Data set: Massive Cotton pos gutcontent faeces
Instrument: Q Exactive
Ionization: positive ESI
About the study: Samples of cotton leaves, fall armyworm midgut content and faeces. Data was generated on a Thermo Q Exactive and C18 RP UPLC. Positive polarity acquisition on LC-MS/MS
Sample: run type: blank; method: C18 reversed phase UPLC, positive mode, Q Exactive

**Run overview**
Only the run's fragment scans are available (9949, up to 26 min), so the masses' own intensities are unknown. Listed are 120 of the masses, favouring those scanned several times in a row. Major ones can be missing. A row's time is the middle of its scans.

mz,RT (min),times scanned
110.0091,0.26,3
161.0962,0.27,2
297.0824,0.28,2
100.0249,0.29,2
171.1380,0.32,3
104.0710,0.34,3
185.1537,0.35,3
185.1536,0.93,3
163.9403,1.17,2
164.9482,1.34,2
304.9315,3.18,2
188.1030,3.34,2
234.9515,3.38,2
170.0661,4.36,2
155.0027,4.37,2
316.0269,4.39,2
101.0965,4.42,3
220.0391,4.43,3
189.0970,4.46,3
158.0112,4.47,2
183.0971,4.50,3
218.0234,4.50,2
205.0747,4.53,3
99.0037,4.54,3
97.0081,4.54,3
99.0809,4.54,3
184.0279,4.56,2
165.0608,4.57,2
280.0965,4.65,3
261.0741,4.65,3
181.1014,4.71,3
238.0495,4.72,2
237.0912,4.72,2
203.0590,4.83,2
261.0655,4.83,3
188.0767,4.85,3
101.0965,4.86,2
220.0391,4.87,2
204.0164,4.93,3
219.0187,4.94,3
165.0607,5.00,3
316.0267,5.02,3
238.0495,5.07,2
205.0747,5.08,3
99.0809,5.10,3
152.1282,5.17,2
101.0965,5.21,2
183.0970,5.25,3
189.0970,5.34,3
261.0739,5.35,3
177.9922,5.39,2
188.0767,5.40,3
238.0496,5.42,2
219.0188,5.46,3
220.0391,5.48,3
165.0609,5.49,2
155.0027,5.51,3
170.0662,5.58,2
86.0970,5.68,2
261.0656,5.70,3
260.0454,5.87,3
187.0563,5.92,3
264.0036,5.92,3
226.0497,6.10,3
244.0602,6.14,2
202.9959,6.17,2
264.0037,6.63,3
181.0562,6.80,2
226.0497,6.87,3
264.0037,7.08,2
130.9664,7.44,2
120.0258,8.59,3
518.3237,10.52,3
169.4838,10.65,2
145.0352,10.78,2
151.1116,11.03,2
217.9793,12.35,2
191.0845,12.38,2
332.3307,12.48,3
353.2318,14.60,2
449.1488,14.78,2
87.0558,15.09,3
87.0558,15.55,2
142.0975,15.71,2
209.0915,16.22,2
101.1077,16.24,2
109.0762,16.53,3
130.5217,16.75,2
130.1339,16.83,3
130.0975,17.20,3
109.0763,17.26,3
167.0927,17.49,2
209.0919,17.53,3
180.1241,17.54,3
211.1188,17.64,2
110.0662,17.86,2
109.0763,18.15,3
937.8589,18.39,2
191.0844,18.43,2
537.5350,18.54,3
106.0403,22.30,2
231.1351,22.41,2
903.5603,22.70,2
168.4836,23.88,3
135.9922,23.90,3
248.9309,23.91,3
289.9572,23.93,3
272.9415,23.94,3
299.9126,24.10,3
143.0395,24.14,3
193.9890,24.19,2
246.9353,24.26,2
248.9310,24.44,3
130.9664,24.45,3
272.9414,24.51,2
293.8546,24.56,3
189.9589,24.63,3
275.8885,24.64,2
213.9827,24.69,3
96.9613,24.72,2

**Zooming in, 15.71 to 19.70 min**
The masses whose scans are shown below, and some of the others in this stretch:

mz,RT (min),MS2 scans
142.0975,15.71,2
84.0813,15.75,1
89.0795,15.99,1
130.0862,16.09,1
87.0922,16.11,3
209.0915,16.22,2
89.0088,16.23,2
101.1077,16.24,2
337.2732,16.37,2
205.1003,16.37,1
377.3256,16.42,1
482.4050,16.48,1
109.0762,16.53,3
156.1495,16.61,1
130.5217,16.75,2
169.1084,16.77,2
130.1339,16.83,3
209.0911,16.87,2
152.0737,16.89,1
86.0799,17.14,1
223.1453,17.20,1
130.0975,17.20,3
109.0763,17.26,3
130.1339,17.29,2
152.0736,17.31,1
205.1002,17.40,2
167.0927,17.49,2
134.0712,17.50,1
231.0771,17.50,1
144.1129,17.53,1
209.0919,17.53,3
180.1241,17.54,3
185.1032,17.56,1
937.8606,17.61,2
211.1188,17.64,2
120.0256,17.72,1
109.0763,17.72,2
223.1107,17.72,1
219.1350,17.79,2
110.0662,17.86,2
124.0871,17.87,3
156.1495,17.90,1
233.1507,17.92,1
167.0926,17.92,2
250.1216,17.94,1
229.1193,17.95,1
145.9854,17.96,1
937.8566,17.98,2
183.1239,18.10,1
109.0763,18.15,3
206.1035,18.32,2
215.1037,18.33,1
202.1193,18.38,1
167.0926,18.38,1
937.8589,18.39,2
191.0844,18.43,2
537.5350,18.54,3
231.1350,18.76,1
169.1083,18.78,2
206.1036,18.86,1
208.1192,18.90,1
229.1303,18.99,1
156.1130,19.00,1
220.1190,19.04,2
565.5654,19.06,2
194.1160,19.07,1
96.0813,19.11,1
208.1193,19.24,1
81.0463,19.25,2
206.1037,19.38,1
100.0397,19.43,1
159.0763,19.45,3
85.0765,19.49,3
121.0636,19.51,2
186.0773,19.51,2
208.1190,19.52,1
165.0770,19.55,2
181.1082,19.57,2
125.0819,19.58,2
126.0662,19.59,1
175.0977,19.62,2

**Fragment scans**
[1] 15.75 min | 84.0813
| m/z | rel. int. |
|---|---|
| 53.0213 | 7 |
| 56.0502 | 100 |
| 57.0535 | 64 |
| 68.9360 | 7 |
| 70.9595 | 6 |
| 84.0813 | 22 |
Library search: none. No formula scored well. Losses from the precursor: C2H4 to 56.0502. Fragments with one fitting formula: 56.0502 C3H6N+.

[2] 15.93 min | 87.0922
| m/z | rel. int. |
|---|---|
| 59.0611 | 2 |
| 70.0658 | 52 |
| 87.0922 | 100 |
Ion C4H11N2+, likely [M+H]+ of C4H10N2; structure open.
Fragment ions: 59.0611 C2H7N2+ (loss of C2H4); 70.0658 C4H8N+ (loss of NH3); 87.0922 C4H11N2+ precursor
Structure candidates for C4H10N2 [M+H]+, most likely first: Piperazine, C1CNCCN1: 32%; pyrrolidin-3-amine, NC1CCNC1: 20%; not listed: 48%

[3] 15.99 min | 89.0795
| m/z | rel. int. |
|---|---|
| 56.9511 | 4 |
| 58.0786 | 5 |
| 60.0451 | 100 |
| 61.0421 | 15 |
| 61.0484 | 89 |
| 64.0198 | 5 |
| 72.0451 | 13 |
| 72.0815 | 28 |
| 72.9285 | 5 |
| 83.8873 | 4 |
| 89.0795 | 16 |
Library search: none. No formula scored well. Losses from the precursor: C2H4 to 61.0484.

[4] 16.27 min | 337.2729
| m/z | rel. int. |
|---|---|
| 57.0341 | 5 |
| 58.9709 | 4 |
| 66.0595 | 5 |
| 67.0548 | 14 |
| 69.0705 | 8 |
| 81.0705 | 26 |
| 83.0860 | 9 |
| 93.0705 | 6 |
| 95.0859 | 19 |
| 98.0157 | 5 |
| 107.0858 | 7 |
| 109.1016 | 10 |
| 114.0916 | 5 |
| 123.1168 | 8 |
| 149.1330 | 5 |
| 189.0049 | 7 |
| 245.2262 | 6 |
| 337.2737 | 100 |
Probably MG 18:2, C21H38O4, as [M+H-H2O]+.
Fragment ions: 57.0341 C3H5O+; 67.0548 C5H7+; 69.0705 C5H9+; 81.0705 C6H9+; 83.0860 C6H11+; 93.0705 C7H9+; 95.0859 C7H11+; 107.0858 C8H11+; 109.1016 C8H13+; 123.1168 C9H15+; 149.1330 C11H17+ (loss of C10H20O3); 337.2737 C21H37O3+ precursor

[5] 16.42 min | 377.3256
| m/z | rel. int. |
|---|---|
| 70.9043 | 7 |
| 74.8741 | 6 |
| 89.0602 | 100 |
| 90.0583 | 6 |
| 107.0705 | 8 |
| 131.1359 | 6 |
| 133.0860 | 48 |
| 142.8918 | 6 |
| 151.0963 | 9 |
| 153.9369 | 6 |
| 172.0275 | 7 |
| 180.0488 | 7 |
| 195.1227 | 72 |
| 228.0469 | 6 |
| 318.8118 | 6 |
Ion C21H45O5+, likely [M+H]+ of C21H44O5; structure open. Likely class: Organooxygen compounds.
Fragment ions: 107.0705 C4H11O3+; 151.0963 C6H15O4+; 195.1227 C8H19O5+ (loss of C13H26)
Structure candidates for C21H44O5 [M+H]+, most likely first: 2-[2-[2-(2-tridecoxyethoxy)ethoxy]ethoxy]ethanol, CCCCCCCCCCCCCOCCOCCOCCOCCO: 46%; 2-[2-[2-[2-(11-methyldodecoxy)ethoxy]ethoxy]ethoxy]ethanol, CC(C)CCCCCCCCCCOCCOCCOCCOCCO: 3%; not listed: 51%

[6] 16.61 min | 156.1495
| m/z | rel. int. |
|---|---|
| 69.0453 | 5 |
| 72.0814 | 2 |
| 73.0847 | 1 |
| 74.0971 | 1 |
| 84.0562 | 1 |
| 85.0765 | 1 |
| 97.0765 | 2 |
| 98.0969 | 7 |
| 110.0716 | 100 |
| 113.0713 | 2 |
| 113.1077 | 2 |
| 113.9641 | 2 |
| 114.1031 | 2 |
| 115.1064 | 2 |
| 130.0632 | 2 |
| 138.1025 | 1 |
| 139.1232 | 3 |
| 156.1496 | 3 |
Best ion formula, uncertain: C8H18N3+. The call may need more than this one scan. Some main peaks are unassigned, so the spectrum may be mixed.

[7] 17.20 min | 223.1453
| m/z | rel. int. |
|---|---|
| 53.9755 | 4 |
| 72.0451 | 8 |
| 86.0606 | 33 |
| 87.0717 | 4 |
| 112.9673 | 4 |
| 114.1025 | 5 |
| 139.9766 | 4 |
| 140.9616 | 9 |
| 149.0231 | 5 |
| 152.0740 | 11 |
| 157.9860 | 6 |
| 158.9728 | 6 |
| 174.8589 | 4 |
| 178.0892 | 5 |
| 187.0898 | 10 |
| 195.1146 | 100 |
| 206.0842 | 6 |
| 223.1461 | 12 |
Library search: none. No formula scored well. Losses from the precursor: C2H4 to 195.1146. Fragments with one fitting formula: 86.0606 C4H8NO+, 72.0451 C3H6NO+.

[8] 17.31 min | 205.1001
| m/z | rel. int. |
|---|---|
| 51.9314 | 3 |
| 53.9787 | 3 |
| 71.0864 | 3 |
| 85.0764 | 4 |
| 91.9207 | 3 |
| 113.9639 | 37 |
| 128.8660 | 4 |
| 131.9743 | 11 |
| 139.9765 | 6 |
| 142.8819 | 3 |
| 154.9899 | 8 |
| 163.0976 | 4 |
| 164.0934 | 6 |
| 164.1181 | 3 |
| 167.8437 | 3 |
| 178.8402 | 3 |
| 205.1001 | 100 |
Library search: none. No formula scored well. Fragments with one fitting formula: 85.0764 C4H9N2+, 71.0864 C5H11+.

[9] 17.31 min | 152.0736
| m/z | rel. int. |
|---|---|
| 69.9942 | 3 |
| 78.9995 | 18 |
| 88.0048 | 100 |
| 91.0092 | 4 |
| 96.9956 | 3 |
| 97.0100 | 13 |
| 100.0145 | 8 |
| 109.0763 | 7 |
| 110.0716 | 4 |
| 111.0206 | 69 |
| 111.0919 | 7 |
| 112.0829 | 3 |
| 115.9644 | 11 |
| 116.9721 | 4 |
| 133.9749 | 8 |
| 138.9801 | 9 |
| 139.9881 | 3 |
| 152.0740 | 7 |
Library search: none. No formula scored well.

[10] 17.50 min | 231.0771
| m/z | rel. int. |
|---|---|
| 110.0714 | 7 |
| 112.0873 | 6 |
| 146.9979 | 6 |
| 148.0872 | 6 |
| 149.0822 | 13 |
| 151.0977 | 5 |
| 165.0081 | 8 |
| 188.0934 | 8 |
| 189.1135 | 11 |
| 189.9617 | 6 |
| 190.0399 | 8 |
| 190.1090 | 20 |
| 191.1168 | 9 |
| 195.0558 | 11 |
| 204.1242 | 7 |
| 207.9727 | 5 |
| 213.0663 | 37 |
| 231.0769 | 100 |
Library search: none. No formula scored well. Losses from the precursor: H2O to 213.0663, 2 H2O to 195.0558. Fragments with one fitting formula: 112.0873 C5H10N3+, 110.0714 C5H8N3+.

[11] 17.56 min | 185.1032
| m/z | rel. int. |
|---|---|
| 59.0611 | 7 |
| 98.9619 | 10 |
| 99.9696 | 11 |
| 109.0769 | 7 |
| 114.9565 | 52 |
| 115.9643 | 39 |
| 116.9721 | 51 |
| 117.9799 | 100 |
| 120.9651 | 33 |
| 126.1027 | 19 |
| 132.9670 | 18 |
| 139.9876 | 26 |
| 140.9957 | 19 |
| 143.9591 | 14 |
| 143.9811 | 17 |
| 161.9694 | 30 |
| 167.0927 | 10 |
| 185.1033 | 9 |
Best ion formula, uncertain: C7H13N4O2+. Another ion of the same compound would help confirm this. Some main peaks are unassigned, so the spectrum may be mixed.

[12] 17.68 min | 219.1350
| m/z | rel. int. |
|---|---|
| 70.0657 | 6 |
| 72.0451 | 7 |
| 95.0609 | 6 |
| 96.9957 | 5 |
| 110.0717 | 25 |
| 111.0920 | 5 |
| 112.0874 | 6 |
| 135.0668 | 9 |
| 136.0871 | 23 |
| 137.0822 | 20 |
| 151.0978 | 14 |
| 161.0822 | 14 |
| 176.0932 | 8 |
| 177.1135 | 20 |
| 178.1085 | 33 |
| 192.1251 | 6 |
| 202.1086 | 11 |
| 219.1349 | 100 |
Composition C10H15N6+; not identified further.
Fragment ions: 70.0657 C4H8N+ (loss of C6H7N5); 95.0609 C5H7N2+ (loss of C5H8N4); 110.0717 C5H8N3+ (loss of C5H7N3); 111.0920 C6H11N2+ (loss of C4H4N4); 112.0874 C5H10N3+ (loss of C5H5N3); 135.0668 C6H7N4+ (loss of C4H8N2); 136.0871 C7H10N3+ (loss of C3H5N3); 137.0822 C6H9N4+ (loss of C4H6N2); 151.0978 C7H11N4+ (loss of C3H4N2); 161.0822 C8H9N4+ (loss of C2H6N2); 176.0932 C8H10N5+ (loss of C2H5N); 178.1085 C8H12N5+ (loss of C2H3N); 192.1251 C9H14N5+ (loss of HCN); 202.1086 C10H12N5+ (loss of NH3); 219.1349 C10H15N6+ precursor

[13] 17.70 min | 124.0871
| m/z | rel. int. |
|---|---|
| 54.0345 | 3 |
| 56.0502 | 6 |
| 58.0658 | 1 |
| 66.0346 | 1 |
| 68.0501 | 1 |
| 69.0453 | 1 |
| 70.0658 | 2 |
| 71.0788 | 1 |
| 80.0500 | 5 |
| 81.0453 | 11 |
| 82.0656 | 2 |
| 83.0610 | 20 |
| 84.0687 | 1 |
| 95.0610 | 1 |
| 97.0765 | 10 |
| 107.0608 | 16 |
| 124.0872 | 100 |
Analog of 5-methylcytosine (Cc1cnc(=O)[nH]c1N); mass difference -1.9793, +CH2 -O. That gives C6H9N3 ([M+H]+). Treat the relationship as a lead only.
Fragment ions: 54.0345 C3H4N+ (loss of C3H6N2); 56.0502 C3H6N+ (loss of C3H4N2); 66.0346 C4H4N+ (loss of C2H6N2); 69.0453 C3H5N2+ (loss of C3H5N); 80.0500 C5H6N+ (loss of CH4N2); 81.0453 C4H5N2+ (loss of C2H5N); 83.0610 C4H7N2+ (loss of C2H3N); 107.0608 C6H7N2+ (loss of NH3); 124.0872 C6H10N3+ precursor

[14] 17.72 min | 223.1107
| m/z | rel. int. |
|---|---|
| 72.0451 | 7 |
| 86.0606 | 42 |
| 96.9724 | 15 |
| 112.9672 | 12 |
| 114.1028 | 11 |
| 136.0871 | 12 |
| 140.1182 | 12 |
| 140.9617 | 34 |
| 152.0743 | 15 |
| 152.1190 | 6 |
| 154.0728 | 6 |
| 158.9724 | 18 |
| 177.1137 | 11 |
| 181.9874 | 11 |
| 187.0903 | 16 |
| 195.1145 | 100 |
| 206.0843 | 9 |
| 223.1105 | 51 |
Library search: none. No formula scored well. Losses from the precursor: 2 H2O to 187.0903. Fragments with one fitting formula: 86.0606 C4H8NO+, 72.0451 C3H6NO+.

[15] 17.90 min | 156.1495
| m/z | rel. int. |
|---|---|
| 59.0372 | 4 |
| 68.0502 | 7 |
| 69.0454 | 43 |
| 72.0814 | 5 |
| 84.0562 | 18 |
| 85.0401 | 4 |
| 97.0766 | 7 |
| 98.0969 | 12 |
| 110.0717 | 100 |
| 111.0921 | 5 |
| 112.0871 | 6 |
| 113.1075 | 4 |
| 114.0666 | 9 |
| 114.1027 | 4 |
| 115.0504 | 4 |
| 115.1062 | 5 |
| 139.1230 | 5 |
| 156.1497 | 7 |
Ion C8H18N3+, likely [M+H]+ of C8H17N3; structure open.

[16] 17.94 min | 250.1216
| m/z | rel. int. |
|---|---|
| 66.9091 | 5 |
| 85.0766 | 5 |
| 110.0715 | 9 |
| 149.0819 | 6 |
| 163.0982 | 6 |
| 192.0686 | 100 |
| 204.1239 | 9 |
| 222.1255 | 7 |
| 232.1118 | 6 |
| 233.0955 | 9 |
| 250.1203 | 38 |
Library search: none. No formula scored well. Fragments with one fitting formula: 85.0766 C4H9N2+.

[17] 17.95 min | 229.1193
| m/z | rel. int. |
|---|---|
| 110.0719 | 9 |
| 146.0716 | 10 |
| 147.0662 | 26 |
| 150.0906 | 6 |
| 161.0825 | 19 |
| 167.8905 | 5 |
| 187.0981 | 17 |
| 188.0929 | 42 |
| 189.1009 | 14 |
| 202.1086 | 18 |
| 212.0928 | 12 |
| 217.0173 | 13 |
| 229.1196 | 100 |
Composition C11H13N6+; not identified further. Another ion of the same compound would help confirm this.
Fragment ions: 110.0719 C5H8N3+ (loss of C6H5N3); 146.0716 C8H8N3+ (loss of C3H5N3); 147.0662 C7H7N4+ (loss of C4H6N2); 150.0906 C7H10N4+•; 161.0825 C8H9N4+ (loss of C3H4N2); 187.0981 C10H11N4+ (loss of CH2N2); 188.0929 C9H10N5+ (loss of C2H3N); 189.1009 C9H11N5+•; 202.1086 C10H12N5+ (loss of HCN); 229.1196 C11H13N6+ precursor

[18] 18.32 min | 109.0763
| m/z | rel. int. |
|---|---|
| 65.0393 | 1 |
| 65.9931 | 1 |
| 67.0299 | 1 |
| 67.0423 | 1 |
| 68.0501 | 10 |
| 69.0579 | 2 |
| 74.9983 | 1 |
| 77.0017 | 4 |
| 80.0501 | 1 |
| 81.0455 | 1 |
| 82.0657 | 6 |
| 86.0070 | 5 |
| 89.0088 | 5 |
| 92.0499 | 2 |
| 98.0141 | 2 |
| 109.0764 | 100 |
Composition C6H9N2+; not identified further. May be an in-source fragment.
Fragment ions: 65.0393 C5H5+ (loss of CH4N2); 67.0299 C3H3N2+ (loss of C3H6); 68.0501 C4H6N+ (loss of C2H3N); 80.0501 C5H6N+ (loss of CH3N); 81.0455 C4H5N2+ (loss of C2H4); 82.0657 C5H8N+ (loss of HCN); 92.0499 C6H6N+ (loss of NH3); 109.0764 C6H9N2+ precursor

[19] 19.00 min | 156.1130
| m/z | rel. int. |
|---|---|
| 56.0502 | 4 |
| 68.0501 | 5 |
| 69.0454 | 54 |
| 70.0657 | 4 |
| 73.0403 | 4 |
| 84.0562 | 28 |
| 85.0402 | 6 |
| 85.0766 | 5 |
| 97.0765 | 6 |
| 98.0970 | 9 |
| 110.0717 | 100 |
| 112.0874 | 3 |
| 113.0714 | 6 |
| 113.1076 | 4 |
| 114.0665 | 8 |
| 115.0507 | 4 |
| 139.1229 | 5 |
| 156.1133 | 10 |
Composition C7H14N3O+; not identified further.
Fragment ions: 56.0502 C3H6N+ (loss of C4H8N2O); 68.0501 C4H6N+ (loss of C3H8N2O); 69.0454 C3H5N2+ (loss of C4H9NO); 73.0403 C2H5N2O+ (loss of C5H9N); 84.0562 C3H6N3+ (loss of C4H8O); 85.0402 C3H5N2O+ (loss of C4H9N); 85.0766 C4H9N2+ (loss of C3H5NO); 97.0765 C5H9N2+ (loss of C2H5NO); 98.0970 C6H12N+ (loss of CH2N2O); 110.0717 C5H8N3+ (loss of C2H6O); 113.0714 C5H9N2O+ (loss of C2H5N); 113.1076 C6H13N2+ (loss of HNCO); 114.0665 C4H8N3O+ (loss of C3H6); 156.1133 C7H14N3O+ precursor

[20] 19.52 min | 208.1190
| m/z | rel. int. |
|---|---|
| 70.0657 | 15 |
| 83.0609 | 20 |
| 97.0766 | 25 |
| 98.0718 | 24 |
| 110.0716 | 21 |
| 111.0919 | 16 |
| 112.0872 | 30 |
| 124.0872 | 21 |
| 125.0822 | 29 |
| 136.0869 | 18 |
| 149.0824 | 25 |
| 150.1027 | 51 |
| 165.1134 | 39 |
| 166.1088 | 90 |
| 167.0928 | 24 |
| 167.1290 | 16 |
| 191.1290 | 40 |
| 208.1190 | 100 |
Best ion formula, uncertain: C9H14N5O+.
Fragment ions: 70.0657 C4H8N+ (loss of C5H6N4O); 83.0609 C4H7N2+ (loss of C5H7N3O); 97.0766 C5H9N2+ (loss of C4H5N3O); 98.0718 C4H8N3+ (loss of C5H6N2O); 110.0716 C5H8N3+ (loss of C4H6N2O); 111.0919 C6H11N2+ (loss of C3H3N3O); 112.0872 C5H10N3+ (loss of C4H4N2O); 124.0872 C6H10N3+ (loss of C3H4N2O); 125.0822 C5H9N4+ (loss of C4H5NO); 136.0869 C7H10N3+ (loss of C2H4N2O); 149.0824 C7H9N4+ (loss of C2H5NO); 150.1027 C8H12N3+ (loss of CH2N2O); 165.1134 C8H13N4+ (loss of HNCO); 166.1088 C7H12N5+ (loss of C2H2O); 167.0928 C7H11N4O+ (loss of C2H3N); 208.1190 C9H14N5O+ precursor

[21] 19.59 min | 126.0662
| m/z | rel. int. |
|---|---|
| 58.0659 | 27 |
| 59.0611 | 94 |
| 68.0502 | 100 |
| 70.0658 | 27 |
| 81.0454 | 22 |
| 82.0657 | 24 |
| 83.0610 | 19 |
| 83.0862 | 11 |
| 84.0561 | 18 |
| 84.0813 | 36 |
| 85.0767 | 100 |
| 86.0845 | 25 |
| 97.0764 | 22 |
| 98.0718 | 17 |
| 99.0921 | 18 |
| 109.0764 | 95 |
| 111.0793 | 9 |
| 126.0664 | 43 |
Ion C5H8N3O+, likely [M+H]+ of C5H7N3O; structure open.

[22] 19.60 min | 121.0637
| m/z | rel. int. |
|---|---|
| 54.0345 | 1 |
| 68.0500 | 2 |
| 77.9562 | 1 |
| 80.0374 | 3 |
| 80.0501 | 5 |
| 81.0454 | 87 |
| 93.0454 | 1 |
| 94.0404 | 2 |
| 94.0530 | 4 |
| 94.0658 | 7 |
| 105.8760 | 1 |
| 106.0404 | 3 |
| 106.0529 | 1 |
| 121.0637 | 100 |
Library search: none. No formula scored well. Fragments with one fitting formula: 81.0454 C4H5N2+, 80.0501 C5H6N+.

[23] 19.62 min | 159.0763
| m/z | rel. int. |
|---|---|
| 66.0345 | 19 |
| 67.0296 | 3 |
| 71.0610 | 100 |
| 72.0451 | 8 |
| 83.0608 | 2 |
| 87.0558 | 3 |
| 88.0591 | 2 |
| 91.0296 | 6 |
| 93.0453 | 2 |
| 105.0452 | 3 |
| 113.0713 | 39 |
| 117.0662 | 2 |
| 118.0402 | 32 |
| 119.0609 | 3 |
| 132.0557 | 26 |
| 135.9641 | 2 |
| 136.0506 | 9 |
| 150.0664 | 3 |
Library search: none. No formula scored well. Losses from the precursor: CH2O2 to 113.0713. Fragments with one fitting formula: 113.0713 C5H9N2O+, 72.0451 C3H6NO+, 71.0610 C3H7N2+, 66.0345 C4H4N+.

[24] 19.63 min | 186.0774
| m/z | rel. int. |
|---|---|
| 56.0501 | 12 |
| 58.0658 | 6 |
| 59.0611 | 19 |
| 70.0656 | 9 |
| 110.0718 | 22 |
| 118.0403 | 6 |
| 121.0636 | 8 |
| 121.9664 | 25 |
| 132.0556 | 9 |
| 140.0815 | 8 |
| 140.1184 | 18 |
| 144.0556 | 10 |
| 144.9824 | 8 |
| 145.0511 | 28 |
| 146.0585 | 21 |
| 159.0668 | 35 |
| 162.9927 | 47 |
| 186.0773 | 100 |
Best ion formula, uncertain: C9H8N5+. The call may need more than this one scan.

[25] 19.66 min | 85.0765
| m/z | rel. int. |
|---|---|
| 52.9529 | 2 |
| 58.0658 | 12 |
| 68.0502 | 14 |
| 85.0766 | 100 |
Best ion formula, uncertain: C4H9N2+.
Fragment ions: 58.0658 C3H8N+ (loss of HCN); 68.0502 C4H6N+ (loss of NH3); 85.0766 C4H9N2+ precursor

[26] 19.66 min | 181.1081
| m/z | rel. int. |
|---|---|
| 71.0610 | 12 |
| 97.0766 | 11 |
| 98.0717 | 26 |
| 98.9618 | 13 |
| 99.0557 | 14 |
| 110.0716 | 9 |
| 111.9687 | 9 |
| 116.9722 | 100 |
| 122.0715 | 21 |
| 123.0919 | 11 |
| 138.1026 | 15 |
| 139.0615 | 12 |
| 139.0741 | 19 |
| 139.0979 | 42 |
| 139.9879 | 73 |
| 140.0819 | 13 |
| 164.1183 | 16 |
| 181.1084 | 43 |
Composition C8H13N4O+; not identified further. Another ion of the same compound would help confirm this.

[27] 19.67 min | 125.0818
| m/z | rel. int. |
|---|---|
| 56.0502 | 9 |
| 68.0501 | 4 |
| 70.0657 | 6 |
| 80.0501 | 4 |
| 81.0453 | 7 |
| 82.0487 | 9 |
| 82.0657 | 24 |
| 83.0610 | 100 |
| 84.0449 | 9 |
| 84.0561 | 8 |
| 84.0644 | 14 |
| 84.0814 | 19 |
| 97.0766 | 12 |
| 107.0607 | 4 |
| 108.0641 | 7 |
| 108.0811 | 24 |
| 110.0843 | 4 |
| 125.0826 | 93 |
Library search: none. Ranked ion formulas (unconfirmed): C5H9N4+, score 0.39. Fragments with one fitting formula: 97.0766 C5H9N2+, 84.0561 C3H6N3+, 83.0610 C4H7N2+, 82.0657 C5H8N+, 81.0453 C4H5N2+, 70.0657 C4H8N+, 56.0502 C3H6N+.

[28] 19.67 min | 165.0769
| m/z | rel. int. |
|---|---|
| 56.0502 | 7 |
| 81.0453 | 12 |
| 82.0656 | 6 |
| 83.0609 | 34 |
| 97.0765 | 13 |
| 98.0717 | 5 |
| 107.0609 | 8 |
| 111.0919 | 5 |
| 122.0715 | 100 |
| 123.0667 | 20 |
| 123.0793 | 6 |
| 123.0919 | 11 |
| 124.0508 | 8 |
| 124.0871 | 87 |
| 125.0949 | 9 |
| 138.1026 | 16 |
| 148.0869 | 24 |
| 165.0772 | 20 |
Ion C7H9N4O+, likely [M+H]+ of C7H8N4O; structure open.
Fragment ions: 56.0502 C3H6N+ (loss of C4H3N3O); 81.0453 C4H5N2+ (loss of C3H4N2O); 82.0656 C5H8N+ (loss of C2HN3O); 83.0609 C4H7N2+ (loss of C3H2N2O); 97.0765 C5H9N2+ (loss of C2N2O); 98.0717 C4H8N3+ (loss of C3HNO); 107.0609 C6H7N2+ (loss of CH2N2O); 122.0715 C6H8N3+ (loss of HNCO); 123.0667 C5H7N4+ (loss of C2H2O); 124.0508 C5H6N3O+ (loss of C2H3N); 165.0772 C7H9N4O+ precursor

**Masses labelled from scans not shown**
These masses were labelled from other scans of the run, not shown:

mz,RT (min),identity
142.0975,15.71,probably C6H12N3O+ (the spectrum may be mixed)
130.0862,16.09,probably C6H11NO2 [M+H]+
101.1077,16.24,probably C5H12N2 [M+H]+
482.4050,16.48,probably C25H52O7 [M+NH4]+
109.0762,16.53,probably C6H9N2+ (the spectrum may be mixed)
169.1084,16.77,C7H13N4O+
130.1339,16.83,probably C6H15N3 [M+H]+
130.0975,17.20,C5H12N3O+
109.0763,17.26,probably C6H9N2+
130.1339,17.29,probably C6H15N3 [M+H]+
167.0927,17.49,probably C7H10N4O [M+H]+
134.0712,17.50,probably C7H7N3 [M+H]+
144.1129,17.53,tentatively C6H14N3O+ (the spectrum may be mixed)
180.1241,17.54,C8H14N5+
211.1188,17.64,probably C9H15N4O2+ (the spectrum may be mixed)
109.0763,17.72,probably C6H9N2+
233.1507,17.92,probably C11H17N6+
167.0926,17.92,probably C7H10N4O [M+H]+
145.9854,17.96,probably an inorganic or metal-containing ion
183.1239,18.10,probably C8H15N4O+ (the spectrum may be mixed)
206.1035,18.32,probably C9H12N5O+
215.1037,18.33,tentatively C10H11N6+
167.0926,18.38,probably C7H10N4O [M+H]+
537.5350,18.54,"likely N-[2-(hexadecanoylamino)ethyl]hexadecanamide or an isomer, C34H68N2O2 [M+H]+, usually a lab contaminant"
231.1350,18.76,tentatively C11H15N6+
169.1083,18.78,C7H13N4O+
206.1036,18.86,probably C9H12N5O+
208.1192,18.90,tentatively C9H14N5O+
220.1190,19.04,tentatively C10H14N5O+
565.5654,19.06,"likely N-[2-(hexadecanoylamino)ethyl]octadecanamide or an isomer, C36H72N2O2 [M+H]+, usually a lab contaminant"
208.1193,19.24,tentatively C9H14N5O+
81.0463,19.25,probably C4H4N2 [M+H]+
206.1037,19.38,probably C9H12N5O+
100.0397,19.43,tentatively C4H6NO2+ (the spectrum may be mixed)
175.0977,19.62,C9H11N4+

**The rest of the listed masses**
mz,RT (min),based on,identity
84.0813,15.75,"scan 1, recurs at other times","unassigned (perhaps background, or a peak's tail)"
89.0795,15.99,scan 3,unassigned
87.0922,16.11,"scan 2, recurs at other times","probably C4H10N2 [M+H]+ (perhaps background, or a peak's tail)"
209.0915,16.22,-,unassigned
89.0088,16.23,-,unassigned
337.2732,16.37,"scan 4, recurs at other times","likely MG 18:2, C21H38O4 [M+H-H2O]+ (perhaps background, or a peak's tail)"
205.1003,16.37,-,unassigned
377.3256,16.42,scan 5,probably C21H44O5 [M+H]+
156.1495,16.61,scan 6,tentatively C8H18N3+ (the spectrum may be mixed)
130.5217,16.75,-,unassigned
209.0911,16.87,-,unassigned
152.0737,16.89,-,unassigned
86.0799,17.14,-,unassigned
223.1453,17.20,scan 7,unassigned
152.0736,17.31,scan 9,unassigned
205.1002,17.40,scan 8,unassigned
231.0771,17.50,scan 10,unassigned
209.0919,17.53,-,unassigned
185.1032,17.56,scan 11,tentatively C7H13N4O2+ (the spectrum may be mixed)
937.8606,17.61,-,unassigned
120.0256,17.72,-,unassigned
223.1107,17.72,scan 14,unassigned
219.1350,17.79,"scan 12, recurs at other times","C10H15N6+ (perhaps background, or a peak's tail)"
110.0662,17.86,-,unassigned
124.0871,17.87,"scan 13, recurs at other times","probably C6H9N3 [M+H]+ (perhaps background, or a peak's tail)"
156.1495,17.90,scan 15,probably C8H17N3 [M+H]+
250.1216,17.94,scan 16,unassigned
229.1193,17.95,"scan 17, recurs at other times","probably C11H13N6+ (perhaps background, or a peak's tail)"
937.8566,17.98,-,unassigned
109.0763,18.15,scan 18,probably C6H9N2+
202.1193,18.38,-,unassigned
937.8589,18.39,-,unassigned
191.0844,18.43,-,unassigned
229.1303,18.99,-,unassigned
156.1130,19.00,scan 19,C7H14N3O+
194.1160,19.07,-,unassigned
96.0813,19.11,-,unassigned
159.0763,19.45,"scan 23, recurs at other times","unassigned (perhaps background, or a peak's tail)"
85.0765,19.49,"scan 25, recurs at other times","tentatively C4H9N2+ (perhaps background, or a peak's tail)"
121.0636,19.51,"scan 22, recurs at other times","unassigned (perhaps background, or a peak's tail)"
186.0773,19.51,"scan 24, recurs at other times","tentatively C9H8N5+ (perhaps background, or a peak's tail)"
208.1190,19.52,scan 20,tentatively C9H14N5O+
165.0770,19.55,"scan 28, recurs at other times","probably C7H8N4O [M+H]+ (perhaps background, or a peak's tail)"
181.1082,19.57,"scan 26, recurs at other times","probably C8H13N4O+ (perhaps background, or a peak's tail)"
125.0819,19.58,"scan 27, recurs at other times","unassigned (perhaps background, or a peak's tail)"
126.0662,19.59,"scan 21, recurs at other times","probably C5H7N3O [M+H]+ (perhaps background, or a peak's tail)"